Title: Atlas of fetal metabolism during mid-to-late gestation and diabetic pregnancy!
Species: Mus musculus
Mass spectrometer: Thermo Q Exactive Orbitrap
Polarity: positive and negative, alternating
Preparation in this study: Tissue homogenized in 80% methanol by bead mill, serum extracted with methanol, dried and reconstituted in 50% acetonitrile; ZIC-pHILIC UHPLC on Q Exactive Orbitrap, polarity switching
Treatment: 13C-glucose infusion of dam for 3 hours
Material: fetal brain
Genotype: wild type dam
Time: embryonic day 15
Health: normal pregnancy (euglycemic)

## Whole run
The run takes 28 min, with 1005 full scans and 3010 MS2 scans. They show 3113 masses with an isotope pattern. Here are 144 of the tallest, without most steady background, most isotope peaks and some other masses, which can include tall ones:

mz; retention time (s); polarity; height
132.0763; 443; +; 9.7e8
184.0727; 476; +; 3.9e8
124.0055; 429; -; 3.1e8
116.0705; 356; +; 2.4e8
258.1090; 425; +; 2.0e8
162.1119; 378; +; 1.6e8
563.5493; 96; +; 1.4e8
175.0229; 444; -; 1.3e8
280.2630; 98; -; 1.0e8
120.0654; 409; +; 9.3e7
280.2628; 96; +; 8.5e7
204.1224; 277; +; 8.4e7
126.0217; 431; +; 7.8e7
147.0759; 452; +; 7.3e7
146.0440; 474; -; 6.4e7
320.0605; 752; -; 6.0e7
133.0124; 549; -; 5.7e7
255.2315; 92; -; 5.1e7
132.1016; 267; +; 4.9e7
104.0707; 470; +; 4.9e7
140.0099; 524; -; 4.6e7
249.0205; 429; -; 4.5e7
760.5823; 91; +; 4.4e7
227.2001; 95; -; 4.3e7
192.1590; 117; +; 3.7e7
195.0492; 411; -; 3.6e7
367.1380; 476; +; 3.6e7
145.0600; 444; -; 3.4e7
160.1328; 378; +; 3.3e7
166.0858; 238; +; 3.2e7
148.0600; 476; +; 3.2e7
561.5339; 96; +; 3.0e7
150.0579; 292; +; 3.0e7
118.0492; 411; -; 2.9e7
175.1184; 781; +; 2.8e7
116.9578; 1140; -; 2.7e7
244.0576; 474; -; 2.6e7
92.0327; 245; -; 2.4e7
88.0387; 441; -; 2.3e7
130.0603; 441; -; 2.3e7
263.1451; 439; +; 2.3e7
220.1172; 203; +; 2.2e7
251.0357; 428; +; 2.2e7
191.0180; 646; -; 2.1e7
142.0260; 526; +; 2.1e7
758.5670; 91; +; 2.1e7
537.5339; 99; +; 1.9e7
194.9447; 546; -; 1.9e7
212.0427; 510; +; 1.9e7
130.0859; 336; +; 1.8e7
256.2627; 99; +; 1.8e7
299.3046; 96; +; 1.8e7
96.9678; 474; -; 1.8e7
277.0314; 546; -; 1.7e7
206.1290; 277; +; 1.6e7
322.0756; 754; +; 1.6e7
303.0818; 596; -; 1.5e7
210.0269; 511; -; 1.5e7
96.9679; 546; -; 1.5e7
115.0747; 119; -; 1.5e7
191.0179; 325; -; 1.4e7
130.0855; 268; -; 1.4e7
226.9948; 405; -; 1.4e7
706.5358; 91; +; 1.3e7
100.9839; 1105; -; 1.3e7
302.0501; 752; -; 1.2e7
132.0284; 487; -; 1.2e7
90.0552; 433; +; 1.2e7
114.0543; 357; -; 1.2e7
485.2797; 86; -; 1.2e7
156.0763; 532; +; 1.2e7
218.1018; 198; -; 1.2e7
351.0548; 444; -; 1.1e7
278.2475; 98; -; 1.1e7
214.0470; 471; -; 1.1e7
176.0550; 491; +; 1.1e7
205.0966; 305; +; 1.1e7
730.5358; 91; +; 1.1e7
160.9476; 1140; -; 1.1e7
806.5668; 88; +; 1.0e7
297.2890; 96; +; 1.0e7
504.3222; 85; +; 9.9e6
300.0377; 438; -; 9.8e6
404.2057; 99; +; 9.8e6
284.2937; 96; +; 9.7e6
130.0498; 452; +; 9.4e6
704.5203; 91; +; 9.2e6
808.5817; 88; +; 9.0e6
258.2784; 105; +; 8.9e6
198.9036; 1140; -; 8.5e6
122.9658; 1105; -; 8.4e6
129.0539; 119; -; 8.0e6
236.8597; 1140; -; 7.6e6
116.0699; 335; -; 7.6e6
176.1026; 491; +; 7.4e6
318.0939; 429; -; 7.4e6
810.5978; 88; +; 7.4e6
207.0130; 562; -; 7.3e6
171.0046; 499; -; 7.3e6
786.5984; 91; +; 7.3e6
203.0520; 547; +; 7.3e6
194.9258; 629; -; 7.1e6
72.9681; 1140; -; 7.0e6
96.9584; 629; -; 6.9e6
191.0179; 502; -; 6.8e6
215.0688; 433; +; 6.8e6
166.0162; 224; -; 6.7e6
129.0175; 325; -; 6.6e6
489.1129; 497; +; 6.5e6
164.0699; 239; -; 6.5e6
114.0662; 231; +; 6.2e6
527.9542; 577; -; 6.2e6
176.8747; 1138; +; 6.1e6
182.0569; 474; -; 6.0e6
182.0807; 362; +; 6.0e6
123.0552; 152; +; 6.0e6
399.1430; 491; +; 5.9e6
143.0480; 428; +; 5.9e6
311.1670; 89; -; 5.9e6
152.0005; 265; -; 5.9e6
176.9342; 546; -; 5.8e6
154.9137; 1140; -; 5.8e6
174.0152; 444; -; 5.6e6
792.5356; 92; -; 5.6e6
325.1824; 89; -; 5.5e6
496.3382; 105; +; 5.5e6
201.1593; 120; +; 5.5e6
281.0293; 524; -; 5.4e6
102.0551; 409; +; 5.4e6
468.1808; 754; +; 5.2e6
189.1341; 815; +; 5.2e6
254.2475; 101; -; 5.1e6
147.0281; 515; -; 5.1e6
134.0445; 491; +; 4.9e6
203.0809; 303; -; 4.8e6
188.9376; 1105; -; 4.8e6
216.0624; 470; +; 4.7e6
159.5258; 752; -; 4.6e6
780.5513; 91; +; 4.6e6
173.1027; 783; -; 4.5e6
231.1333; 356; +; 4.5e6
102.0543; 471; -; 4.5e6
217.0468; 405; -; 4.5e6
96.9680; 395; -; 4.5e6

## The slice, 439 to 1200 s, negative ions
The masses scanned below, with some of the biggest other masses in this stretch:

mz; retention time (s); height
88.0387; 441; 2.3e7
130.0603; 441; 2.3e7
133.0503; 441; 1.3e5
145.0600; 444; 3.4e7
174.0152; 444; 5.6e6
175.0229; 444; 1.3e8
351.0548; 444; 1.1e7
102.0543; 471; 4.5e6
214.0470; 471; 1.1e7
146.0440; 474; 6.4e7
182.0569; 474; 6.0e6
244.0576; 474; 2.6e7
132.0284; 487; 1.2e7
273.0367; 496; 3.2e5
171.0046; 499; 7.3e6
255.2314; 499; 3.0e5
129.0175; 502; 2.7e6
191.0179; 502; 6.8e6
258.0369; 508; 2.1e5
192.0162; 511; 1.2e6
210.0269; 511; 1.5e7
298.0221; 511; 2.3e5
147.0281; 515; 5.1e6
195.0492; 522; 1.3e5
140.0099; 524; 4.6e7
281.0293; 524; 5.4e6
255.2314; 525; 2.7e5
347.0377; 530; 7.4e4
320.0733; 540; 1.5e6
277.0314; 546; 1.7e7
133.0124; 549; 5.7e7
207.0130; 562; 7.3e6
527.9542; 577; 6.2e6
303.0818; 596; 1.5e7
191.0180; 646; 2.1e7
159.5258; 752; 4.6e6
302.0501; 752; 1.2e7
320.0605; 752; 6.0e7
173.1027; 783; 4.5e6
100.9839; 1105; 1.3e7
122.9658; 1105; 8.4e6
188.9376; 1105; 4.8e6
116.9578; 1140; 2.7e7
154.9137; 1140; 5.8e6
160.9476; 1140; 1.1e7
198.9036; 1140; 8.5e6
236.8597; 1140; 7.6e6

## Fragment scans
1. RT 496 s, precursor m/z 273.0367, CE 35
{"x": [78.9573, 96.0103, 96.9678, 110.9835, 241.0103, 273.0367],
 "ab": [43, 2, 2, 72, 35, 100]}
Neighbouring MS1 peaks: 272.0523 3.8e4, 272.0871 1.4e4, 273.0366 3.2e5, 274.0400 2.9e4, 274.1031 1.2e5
Ion C7H14O9P-, likely [M-H]- of C7H15O9P; structure open.

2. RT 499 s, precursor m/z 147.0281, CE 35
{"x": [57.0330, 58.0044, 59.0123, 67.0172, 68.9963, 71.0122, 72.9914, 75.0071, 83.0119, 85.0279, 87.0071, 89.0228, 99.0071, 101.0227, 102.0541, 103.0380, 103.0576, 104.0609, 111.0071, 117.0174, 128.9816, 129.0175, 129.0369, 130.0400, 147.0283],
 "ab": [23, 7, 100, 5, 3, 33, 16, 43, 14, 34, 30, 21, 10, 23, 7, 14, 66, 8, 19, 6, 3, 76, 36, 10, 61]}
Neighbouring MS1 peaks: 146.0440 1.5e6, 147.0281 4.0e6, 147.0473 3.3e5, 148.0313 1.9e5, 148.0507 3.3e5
Precursor loses H2O to 129.0175, 2 H2O to 111.0071, CH2O2 to 101.0227, C2H4O2 to 87.0071. Formula: undetermined. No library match.

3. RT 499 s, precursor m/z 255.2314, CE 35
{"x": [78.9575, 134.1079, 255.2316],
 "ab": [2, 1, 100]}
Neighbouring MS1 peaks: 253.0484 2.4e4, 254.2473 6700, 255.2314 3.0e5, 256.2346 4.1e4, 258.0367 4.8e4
Composition C16H31O2-; not identified further. A better scan would help confirm this.

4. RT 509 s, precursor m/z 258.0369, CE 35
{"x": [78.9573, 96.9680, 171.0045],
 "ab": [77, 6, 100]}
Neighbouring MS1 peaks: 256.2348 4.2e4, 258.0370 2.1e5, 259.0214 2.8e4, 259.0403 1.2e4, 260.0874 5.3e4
Ion formula probably C6H13NO8P-. A better scan would help confirm this. Some main peaks are unassigned, so the spectrum may be mixed.

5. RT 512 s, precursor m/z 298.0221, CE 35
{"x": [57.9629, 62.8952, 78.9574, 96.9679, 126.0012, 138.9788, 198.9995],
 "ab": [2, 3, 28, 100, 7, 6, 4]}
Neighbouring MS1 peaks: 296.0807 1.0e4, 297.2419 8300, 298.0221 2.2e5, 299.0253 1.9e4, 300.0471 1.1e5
Likely inorganic or metal-containing ion. Estimated probability 0.80.

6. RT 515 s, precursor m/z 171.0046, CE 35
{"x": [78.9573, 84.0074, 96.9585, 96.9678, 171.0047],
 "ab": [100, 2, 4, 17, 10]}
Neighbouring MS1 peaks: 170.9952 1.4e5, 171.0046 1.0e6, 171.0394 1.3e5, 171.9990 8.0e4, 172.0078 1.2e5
Composition C3H8O6P-; not identified further. Some main peaks are unassigned, so the spectrum may be mixed.

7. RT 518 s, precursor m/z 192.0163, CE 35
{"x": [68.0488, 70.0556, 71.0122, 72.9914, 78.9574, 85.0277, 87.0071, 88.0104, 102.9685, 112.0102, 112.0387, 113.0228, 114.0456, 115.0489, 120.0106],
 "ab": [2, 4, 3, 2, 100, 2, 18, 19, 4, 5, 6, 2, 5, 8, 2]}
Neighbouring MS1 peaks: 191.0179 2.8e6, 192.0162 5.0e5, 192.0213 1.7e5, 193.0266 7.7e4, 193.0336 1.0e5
Composition C4H7N3O4P-; not identified further. Another ion of the same compound would help confirm this. Some main peaks are unassigned, so the spectrum may be mixed.

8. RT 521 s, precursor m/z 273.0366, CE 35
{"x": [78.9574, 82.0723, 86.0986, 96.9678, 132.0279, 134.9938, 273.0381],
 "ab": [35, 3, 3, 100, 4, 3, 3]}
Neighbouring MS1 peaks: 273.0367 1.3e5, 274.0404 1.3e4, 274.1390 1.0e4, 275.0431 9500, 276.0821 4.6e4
Composition C7H14O9P-; not identified further. A better scan would help confirm this. Some main peaks are unassigned, so the spectrum may be mixed.

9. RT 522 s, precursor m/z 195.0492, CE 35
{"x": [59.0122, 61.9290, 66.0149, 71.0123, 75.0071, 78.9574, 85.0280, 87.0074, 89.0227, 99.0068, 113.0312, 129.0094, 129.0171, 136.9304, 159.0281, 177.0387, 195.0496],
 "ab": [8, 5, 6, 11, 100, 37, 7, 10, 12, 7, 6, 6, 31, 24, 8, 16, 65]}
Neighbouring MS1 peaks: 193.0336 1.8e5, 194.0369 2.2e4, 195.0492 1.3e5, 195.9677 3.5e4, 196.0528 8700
Composition C6H11O7-; not identified further. A better scan would help confirm this. Some main peaks are unassigned, so the spectrum may be mixed.

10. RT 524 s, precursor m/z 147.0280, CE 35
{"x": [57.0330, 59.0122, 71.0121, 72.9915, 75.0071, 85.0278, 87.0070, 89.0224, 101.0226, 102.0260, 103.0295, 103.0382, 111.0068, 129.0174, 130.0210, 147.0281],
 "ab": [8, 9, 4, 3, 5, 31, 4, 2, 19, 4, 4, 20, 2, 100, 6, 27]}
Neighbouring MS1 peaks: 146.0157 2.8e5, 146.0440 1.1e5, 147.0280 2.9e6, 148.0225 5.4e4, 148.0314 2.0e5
Composition C5H7O5-; not identified further.

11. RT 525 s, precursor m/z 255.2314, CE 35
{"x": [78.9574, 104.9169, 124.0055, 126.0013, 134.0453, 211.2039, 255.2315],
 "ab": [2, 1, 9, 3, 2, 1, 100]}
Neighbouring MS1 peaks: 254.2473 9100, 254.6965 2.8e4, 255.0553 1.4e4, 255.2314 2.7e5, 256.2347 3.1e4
Ion C16H31O2-, likely [M-H]- of C16H32O2; structure open.

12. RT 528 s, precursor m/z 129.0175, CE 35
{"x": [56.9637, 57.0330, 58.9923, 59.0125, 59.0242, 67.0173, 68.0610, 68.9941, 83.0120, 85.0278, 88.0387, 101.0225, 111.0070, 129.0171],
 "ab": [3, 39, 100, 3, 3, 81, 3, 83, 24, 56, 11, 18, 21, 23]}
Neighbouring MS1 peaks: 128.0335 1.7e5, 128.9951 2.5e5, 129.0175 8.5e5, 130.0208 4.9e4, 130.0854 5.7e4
Precursor loses H2O to 111.0070, CO to 101.0225, CO2 to 85.0278, CH2O2 to 83.0120. Formula: undetermined. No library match.

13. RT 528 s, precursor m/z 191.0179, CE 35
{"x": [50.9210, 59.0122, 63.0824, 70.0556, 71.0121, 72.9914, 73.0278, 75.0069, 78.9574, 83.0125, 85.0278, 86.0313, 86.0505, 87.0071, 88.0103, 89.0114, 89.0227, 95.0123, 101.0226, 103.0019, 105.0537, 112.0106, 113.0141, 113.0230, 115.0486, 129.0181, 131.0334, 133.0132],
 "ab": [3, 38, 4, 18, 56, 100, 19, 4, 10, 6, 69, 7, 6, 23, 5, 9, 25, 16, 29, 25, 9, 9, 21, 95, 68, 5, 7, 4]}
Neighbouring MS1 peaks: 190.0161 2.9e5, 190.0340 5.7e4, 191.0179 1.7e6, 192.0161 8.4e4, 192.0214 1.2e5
Ion formula probably C6H7O7-. Some main peaks are unassigned, so the spectrum may be mixed.

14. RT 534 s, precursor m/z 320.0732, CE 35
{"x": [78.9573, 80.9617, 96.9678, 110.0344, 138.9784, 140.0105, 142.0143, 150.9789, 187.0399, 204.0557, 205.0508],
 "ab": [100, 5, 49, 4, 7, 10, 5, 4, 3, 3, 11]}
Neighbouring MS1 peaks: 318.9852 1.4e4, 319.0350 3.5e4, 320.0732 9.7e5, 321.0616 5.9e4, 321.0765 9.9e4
Precursor loses C6H12O6 to 140.0105. By mass alone: 142.0143 C5H4NO4-. Formula: undetermined. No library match.

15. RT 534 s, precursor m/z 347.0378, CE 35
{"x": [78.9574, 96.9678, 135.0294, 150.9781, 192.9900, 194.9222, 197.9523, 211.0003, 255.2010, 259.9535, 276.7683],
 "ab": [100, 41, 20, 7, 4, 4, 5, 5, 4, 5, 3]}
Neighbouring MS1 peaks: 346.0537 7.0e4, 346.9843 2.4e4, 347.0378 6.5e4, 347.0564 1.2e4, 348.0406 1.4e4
Ion formula probably C10H12N4O8P-. A better scan would help confirm this. Some main peaks are unassigned, so the spectrum may be mixed.

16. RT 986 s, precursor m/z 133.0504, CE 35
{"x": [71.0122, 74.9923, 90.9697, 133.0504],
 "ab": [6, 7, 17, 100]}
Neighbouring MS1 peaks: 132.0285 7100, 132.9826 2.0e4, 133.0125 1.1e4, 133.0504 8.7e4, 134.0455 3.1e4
Ion formula probably C5H9O4-. A better scan would help confirm this.

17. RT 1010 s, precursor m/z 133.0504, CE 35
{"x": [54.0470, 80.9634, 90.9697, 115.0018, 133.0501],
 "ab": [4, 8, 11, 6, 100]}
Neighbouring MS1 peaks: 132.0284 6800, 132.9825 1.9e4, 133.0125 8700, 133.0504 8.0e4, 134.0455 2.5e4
Ion formula probably C5H9O4-. A better scan would help confirm this.

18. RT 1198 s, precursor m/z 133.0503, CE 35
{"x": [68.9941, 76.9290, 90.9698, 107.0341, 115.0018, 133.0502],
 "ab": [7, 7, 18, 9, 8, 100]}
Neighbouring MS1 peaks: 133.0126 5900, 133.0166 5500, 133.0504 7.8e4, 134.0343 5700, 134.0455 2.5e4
Ion formula probably C5H9O4-. A better scan would help confirm this.

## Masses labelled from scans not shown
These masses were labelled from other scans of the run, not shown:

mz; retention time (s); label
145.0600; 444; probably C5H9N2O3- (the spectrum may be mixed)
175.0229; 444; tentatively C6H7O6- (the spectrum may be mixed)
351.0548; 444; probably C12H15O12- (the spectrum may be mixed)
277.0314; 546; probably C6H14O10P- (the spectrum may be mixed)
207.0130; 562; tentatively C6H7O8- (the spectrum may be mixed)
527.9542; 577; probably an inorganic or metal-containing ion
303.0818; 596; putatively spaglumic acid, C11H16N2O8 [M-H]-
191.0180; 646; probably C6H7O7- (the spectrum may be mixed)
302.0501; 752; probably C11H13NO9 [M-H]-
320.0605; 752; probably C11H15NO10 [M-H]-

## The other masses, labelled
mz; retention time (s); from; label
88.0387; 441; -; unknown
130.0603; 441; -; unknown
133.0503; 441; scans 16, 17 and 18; tentatively C5H9O4-
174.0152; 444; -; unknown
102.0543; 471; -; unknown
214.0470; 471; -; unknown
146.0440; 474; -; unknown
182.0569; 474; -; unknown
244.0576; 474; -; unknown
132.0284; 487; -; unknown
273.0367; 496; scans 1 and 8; probably C7H15O9P [M-H]-
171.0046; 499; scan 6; probably C3H8O6P- (the spectrum may be mixed)
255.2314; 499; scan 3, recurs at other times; probably C16H31O2- (perhaps background, or a peak's tail)
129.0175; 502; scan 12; unknown
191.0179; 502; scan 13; tentatively C6H7O7- (the spectrum may be mixed)
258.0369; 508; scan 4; tentatively C6H13NO8P- (the spectrum may be mixed)
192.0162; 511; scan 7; probably C4H7N3O4P- (the spectrum may be mixed)
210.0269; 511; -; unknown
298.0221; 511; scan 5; probably an inorganic or metal-containing ion
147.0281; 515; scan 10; probably C5H7O5-
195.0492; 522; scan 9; probably C6H11O7- (the spectrum may be mixed)
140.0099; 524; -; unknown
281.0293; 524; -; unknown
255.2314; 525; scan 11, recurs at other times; probably C16H32O2 [M-H]- (perhaps background, or a peak's tail)
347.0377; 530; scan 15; tentatively C10H12N4O8P- (the spectrum may be mixed)
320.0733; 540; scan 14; unknown
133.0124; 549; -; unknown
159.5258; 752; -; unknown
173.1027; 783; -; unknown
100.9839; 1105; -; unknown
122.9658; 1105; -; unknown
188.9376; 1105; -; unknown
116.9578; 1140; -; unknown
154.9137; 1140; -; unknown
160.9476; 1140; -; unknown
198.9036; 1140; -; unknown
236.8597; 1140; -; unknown